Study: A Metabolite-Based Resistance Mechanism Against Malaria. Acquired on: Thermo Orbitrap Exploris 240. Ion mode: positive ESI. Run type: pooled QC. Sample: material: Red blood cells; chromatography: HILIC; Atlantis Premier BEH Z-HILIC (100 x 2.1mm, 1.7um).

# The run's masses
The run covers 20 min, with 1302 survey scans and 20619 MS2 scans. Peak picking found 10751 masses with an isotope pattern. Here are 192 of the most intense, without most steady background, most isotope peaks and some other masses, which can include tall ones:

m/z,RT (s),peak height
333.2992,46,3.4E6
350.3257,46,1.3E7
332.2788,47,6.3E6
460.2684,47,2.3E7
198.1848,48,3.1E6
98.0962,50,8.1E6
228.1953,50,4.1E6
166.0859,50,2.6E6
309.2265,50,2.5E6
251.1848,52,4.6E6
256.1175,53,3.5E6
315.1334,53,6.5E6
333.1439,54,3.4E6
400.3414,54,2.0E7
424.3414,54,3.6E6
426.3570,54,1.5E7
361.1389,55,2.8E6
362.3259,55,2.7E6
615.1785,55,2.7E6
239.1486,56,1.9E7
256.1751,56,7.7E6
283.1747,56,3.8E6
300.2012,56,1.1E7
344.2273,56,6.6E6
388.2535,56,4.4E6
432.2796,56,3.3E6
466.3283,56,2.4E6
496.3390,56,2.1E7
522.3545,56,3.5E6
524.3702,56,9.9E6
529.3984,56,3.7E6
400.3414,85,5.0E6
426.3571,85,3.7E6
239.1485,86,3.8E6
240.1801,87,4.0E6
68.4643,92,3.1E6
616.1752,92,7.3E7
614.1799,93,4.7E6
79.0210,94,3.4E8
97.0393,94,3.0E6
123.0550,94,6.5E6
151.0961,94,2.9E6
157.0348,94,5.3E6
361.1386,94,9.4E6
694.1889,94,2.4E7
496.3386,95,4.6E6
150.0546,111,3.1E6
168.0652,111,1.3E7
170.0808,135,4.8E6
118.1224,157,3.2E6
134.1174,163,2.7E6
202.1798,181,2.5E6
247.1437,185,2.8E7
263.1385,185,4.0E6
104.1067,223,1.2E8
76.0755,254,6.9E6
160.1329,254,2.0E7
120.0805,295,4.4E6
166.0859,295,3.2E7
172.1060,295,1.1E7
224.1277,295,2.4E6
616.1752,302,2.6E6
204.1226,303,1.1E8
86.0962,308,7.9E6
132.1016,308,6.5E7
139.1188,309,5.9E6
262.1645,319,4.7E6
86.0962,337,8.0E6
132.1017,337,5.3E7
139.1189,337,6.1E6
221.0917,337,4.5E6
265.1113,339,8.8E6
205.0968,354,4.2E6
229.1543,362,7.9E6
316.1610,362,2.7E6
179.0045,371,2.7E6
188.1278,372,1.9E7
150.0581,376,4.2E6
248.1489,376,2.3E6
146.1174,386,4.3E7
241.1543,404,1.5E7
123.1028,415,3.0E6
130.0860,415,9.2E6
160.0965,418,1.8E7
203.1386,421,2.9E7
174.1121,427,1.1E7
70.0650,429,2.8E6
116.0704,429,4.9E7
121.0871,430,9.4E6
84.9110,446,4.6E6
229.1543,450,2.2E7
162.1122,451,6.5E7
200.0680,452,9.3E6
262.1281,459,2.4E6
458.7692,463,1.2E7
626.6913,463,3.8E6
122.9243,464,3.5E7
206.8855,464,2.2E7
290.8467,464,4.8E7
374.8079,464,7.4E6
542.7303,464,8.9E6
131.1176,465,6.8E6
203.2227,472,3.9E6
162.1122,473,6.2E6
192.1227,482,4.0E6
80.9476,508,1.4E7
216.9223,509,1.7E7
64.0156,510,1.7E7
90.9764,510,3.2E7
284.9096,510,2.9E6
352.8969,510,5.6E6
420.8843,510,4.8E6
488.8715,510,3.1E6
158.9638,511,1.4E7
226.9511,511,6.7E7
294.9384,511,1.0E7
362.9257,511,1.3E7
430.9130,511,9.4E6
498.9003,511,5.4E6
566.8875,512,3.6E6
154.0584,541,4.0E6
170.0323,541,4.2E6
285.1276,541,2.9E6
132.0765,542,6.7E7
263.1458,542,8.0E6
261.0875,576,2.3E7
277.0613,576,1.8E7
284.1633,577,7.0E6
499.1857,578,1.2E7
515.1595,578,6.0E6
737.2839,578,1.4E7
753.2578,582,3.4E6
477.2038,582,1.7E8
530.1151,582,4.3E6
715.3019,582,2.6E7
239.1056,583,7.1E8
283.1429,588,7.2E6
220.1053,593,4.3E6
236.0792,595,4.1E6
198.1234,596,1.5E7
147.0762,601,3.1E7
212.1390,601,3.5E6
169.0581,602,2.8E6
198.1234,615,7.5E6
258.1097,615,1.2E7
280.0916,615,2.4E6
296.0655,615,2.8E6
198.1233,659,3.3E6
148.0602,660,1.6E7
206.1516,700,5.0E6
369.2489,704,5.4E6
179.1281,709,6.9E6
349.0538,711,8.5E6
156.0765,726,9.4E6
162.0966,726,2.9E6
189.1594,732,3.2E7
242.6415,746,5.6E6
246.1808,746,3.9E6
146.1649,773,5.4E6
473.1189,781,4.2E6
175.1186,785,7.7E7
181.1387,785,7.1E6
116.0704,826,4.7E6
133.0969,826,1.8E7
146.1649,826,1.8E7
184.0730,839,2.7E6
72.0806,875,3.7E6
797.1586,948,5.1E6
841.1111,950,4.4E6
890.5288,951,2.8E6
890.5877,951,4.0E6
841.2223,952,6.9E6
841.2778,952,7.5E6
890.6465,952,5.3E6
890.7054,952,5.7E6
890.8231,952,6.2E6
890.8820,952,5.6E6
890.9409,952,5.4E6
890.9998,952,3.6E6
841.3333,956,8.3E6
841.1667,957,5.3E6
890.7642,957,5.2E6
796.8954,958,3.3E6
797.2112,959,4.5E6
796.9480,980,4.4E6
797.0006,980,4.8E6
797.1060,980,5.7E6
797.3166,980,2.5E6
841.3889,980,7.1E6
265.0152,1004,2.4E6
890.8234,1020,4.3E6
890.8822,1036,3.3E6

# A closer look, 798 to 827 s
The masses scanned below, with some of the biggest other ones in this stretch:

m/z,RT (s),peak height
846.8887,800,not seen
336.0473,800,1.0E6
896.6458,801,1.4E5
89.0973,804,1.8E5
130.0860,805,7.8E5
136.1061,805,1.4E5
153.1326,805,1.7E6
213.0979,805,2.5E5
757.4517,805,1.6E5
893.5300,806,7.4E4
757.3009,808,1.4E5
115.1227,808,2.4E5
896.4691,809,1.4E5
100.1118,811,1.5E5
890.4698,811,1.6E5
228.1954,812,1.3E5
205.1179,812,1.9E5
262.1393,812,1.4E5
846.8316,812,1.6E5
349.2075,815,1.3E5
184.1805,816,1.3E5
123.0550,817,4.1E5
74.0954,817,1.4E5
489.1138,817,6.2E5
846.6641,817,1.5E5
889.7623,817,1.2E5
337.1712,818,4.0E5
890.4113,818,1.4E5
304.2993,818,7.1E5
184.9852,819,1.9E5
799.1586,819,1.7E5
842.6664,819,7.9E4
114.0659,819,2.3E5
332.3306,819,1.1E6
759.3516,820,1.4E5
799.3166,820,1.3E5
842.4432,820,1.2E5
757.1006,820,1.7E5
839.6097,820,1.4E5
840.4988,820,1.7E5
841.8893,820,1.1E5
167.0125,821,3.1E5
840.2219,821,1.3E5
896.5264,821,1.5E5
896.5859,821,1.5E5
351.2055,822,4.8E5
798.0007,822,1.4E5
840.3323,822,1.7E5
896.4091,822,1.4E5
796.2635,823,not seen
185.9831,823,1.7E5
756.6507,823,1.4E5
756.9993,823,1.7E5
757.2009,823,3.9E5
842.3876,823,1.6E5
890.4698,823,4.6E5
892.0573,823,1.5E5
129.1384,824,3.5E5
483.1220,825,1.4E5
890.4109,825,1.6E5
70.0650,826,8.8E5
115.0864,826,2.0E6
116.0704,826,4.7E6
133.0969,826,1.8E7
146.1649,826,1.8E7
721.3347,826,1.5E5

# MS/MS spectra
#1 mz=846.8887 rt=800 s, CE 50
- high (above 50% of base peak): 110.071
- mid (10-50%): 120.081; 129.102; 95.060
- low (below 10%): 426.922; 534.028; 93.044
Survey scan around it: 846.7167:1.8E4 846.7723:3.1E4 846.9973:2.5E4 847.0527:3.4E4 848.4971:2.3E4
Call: Low-mass fragments fit 129.102 C6H13N2O+, 120.081 C8H10N+, 110.071 C5H8N3+, 95.060 C5H7N2+, 93.044 C5H5N2+. Often a marker: 120.081 (phenylalanine immonium), 110.071 (histidine immonium); isomers are possible.

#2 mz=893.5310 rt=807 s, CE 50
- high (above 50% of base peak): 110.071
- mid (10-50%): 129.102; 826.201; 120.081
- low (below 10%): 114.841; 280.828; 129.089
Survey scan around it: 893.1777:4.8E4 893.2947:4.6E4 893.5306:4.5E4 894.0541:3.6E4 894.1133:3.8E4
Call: Low-mass fragments fit 129.102 C6H13N2O+, 120.081 C8H10N+, 110.071 C5H8N3+. Often a marker: 110.071 (histidine immonium); isomers are possible. The spectrum may be mixed.

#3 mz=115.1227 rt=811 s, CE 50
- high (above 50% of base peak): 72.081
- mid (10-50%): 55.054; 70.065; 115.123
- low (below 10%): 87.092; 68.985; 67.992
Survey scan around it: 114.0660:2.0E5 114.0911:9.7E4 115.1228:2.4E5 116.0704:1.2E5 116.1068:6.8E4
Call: Fragments: 72.081 C4H10N+, 55.054 C4H7+. C6H15N2+; most likely C6H14N2 as [M+H]+. No structure assigned. Estimated probability 0.74.
Chance of each structure for C6H14N2 [M+H]+: 2,4,5-trimethylimidazolidine, CC1NC(C)C(C)N1 (0.05); 2-methyl-1,3-diazepane, CC1NCCCCN1 (0.04); N'-ethenylbutane-1,4-diamine, C=CNCCCCN (0.04); 2-(aziridin-1-yl)-2-methylpropan-1-amine, CC(C)(CN)N1CC1 (0.03); none of these (0.84)

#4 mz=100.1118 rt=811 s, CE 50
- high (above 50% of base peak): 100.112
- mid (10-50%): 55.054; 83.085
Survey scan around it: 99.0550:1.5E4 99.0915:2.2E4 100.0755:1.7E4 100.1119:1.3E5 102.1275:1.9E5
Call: The ion is C6H14N+. Estimated probability 1.00.

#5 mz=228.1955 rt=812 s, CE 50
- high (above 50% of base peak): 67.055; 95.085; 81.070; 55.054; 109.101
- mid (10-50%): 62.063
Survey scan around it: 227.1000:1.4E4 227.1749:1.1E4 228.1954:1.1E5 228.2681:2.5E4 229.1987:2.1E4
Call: The ion is C13H26NO2+. Estimated probability 1.00.

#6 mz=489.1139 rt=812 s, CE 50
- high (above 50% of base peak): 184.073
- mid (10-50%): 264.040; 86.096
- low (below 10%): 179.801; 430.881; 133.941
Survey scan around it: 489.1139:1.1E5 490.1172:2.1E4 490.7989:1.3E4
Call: Fragments: 184.073 C5H15NO4P+, 86.096 C5H12N+. The ion is C14H27N4O11P2+. Estimated probability 0.96. Likely class: Pyrimidine nucleotides.

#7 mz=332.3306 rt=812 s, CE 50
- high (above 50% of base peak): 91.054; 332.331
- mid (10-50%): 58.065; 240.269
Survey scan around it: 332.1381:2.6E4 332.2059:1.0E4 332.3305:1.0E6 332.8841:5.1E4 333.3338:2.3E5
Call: The ion is C23H42N+. Estimated probability 1.00.

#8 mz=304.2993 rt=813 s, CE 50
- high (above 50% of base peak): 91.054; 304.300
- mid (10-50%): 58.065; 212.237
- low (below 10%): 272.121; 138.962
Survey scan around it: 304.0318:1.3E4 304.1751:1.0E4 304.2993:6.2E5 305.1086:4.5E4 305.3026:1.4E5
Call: [M]+ of C21H38N: Benzododecinium, CCCCCCCCCCCC[N+](C)(C)Cc1ccccc1, or an isomer much like it. Estimated probability 0.97.

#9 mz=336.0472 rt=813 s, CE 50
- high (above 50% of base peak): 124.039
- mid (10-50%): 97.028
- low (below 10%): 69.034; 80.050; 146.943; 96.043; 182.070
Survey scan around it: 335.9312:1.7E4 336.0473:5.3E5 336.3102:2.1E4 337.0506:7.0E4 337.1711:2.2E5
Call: [M+H]+ of C11H14NO9P: nicotinate mononucleotide, O=C([O-])c1ccc[n+](C2OC(COP(=O)(O)O)C(O)C2O)c1. Estimated probability 0.95. Likely class: Pyrimidine nucleotides.
Chance of each structure for C11H14NO9P [M+H]+: nicotinate mononucleotide, O=C([O-])c1ccc[n+](C2OC(COP(=O)(O)O)C(O)C2O)c1 (0.95); none of these (0.05)

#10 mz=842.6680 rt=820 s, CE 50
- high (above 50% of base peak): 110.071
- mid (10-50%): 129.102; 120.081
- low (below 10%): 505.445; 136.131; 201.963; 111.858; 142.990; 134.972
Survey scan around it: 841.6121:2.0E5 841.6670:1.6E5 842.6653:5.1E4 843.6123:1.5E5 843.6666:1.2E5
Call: Low-mass fragments fit 129.102 C6H13N2O+, 120.081 C8H10N+, 110.071 C5H8N3+. Often a marker: 120.081 (phenylalanine immonium), 110.071 (histidine immonium); isomers are possible. The spectrum may be mixed.

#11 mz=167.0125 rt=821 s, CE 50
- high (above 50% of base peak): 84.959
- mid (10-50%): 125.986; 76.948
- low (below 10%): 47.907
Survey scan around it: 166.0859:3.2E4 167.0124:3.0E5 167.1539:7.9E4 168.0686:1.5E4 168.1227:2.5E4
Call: Likely inorganic or metal-containing ion. Estimated probability 0.65.

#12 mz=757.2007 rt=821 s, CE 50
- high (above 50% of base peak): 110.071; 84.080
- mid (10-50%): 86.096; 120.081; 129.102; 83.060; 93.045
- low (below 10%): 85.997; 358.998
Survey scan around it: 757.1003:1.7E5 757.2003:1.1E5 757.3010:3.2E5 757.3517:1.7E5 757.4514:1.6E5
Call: Low-mass fragments fit 129.102 C6H13N2O+, 120.081 C8H10N+, 110.071 C5H8N3+, 86.096 C5H12N+, 84.080 C5H10N+. Often a marker: 120.081 (phenylalanine immonium), 110.071 (histidine immonium), 86.096 (leucine or isoleucine immonium); isomers are possible. The spectrum may be mixed.

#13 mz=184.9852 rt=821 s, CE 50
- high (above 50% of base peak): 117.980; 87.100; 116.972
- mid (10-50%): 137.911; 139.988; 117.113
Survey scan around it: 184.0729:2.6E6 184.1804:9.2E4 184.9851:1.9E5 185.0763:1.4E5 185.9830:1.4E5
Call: Likely inorganic or metal-containing ion. This scan alone may not settle the call. Estimated probability 0.78. The spectrum may be mixed.

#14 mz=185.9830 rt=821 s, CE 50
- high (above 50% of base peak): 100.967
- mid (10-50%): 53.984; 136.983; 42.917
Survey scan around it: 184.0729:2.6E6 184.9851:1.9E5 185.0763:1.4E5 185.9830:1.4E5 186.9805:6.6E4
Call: Likely inorganic or metal-containing ion. Estimated probability 0.65.

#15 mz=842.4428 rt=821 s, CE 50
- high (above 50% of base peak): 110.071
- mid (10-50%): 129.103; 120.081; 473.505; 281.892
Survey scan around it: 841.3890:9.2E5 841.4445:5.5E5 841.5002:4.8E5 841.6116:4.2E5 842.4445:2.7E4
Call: Low-mass fragments fit 120.081 C8H10N+, 110.071 C5H8N3+. Often a marker: 120.081 (phenylalanine immonium), 110.071 (histidine immonium); isomers are possible. The spectrum may be mixed.

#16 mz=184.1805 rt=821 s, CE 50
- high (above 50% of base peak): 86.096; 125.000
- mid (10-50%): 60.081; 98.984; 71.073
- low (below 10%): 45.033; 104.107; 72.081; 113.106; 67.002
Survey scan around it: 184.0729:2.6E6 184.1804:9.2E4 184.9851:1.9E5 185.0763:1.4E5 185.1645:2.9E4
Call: Ion formula probably C10H22N3+. Estimated probability 0.84. The spectrum may be mixed.

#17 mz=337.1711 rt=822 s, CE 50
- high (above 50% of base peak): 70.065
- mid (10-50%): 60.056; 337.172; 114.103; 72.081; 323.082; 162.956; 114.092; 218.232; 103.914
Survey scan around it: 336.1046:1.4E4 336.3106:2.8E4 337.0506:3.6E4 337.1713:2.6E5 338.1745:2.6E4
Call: C12H25N4O7+; most likely C12H24N4O7 as [M+H]+. No structure assigned. This scan alone may not settle the call. Estimated probability 0.87.

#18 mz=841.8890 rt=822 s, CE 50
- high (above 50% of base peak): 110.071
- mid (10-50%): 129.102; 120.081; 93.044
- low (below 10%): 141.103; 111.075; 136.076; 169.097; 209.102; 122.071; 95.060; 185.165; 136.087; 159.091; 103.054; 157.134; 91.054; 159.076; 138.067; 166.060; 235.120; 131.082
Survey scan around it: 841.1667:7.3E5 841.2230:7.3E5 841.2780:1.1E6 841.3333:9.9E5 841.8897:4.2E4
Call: Low-mass fragments fit 136.076 C8H10NO+, 129.102 C6H13N2O+, 120.081 C8H10N+, 110.071 C5H8N3+, 93.044 C5H5N2+. Often a marker: 120.081 (phenylalanine immonium), 110.071 (histidine immonium); isomers are possible. The spectrum may be mixed.

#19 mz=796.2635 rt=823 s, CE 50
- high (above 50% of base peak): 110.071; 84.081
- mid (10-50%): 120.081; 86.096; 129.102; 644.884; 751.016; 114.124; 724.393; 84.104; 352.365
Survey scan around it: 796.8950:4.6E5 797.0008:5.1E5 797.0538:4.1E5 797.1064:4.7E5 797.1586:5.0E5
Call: Low-mass fragments fit 129.102 C6H13N2O+, 120.081 C8H10N+, 110.071 C5H8N3+, 86.096 C5H12N+, 84.081 C5H10N+. Often a marker: 120.081 (phenylalanine immonium), 110.071 (histidine immonium), 86.096 (leucine or isoleucine immonium); isomers are possible.

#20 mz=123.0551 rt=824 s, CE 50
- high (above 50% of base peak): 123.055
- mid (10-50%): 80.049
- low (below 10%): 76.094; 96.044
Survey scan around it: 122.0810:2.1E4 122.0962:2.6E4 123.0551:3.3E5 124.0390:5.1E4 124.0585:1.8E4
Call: Assigned ions: 96.044 C5H6NO+, 80.049 C5H6N+. Tentatively Nicotinamide, NC(=O)c1cccnc1 (C6H6N2O, [M+H]+). Estimated probability 0.51.
Chance of each structure for C6H6N2O [M+H]+: Nicotinamide, NC(=O)c1cccnc1 (0.51); Isonicotinamide, NC(=O)c1ccncc1 (0.13); none of these (0.36)

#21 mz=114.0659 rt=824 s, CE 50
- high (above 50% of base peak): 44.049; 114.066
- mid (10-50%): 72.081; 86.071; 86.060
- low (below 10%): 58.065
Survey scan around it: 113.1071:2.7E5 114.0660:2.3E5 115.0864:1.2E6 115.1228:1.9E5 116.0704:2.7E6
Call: Fragments: 86.071 C3H8N3+, 58.065 C3H8N+, 44.049 C2H6N+. [M+H]+ of C4H7N3O, probably Creatinine, CN1CC(=O)NC1=N. Estimated probability 0.87.
Chance of each structure for C4H7N3O [M+H]+: Creatinine, CN1CC(=O)NC1=N (0.87); none of these (0.13)

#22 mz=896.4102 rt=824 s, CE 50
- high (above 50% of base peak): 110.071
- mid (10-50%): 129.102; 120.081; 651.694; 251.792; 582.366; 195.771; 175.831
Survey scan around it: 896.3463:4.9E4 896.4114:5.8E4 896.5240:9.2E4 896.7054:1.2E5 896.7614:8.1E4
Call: Low-mass fragments fit 129.102 C6H13N2O+, 120.081 C8H10N+, 110.071 C5H8N3+. Often a marker: 120.081 (phenylalanine immonium), 110.071 (histidine immonium); isomers are possible. The spectrum may be mixed.

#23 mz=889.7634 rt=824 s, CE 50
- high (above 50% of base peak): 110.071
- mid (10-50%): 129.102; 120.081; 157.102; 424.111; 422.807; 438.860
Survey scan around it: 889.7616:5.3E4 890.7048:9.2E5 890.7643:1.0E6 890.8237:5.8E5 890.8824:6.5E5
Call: Low-mass fragments fit 129.102 C6H13N2O+, 120.081 C8H10N+, 110.071 C5H8N3+. Often a marker: 120.081 (phenylalanine immonium), 110.071 (histidine immonium); isomers are possible. The spectrum may be mixed.

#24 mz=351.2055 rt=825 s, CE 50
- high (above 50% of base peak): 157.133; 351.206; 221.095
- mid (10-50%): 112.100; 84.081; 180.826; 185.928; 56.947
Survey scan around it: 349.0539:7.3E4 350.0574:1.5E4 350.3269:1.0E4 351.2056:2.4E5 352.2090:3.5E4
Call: Ion formula probably C14H29N4O6+. The selected precursor is its M+2 isotope peak. Estimated probability 0.69.

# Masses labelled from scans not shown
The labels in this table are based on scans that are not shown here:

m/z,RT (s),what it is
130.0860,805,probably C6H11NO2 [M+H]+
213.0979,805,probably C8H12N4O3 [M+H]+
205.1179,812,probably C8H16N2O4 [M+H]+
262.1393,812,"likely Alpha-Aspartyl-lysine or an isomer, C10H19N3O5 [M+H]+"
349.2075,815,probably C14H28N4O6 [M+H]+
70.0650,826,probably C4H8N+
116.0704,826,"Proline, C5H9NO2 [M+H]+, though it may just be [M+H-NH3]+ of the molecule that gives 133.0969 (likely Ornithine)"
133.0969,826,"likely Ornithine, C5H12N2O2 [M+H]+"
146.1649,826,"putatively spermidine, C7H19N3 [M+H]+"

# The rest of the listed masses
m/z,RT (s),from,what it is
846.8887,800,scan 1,not assigned
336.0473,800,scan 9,"nicotinate mononucleotide, C11H14NO9P [M+H]+"
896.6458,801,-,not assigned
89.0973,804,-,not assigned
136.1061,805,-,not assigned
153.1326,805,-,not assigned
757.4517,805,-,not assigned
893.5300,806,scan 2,not assigned
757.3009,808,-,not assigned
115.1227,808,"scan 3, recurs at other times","probably C6H14N2 [M+H]+ (perhaps background, or a peak's tail)"
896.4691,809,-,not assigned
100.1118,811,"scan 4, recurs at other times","C6H14N+ (perhaps background, or a peak's tail)"
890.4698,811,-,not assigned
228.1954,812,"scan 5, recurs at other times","C13H26NO2+ (perhaps background, or a peak's tail)"
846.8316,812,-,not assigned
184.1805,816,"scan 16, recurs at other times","tentatively C10H22N3+ (the spectrum may be mixed) (perhaps background, or a peak's tail)"
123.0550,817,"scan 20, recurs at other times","tentatively Nicotinamide, C6H6N2O [M+H]+ (perhaps background, or a peak's tail)"
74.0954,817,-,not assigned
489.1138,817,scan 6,C14H27N4O11P2+
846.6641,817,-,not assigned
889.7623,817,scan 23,not assigned
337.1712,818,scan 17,probably C12H24N4O7 [M+H]+
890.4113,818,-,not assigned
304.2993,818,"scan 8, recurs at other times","Benzododecinium or an isomer, C21H38N [M]+, usually a lab contaminant (perhaps background, or a peak's tail)"
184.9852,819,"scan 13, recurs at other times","probably an inorganic or metal-containing ion (perhaps background, or a peak's tail)"
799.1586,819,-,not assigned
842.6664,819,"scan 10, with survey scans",probably an isotope peak of 842.1653
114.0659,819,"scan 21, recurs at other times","likely Creatinine, C4H7N3O [M+H]+ (perhaps background, or a peak's tail)"
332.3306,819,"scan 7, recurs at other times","C23H42N+ (perhaps background, or a peak's tail)"
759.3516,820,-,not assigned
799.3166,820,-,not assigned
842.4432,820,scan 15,not assigned
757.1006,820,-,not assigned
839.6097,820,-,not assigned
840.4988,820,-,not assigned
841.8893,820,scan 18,not assigned
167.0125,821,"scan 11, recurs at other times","probably an inorganic or metal-containing ion (perhaps background, or a peak's tail)"
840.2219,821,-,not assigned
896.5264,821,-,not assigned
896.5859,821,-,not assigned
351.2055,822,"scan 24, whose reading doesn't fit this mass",not assigned
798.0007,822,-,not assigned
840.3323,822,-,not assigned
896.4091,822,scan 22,not assigned
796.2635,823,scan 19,not assigned
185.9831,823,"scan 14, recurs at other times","probably an inorganic or metal-containing ion (perhaps background, or a peak's tail)"
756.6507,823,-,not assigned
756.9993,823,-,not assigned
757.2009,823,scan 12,not assigned
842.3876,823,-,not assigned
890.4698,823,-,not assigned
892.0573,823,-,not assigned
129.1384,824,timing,probably [M+H-NH3]+ of the molecule that gives 146.1649 (putatively spermidine)
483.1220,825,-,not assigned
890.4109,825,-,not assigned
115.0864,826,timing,probably [M+H-H2O]+ of the molecule that gives 133.0969 (likely Ornithine)
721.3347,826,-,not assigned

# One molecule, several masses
- At 826 s, 2 masses probably come from one molecule, likely Ornithine (C5H12N2O2): 133.0969 [M+H]+ and 115.0864 [M+H-H2O]+.
- At 826 s, 2 masses probably come from one molecule, putatively spermidine (C7H19N3): 146.1649 [M+H]+ and 129.1384 [M+H-NH3]+.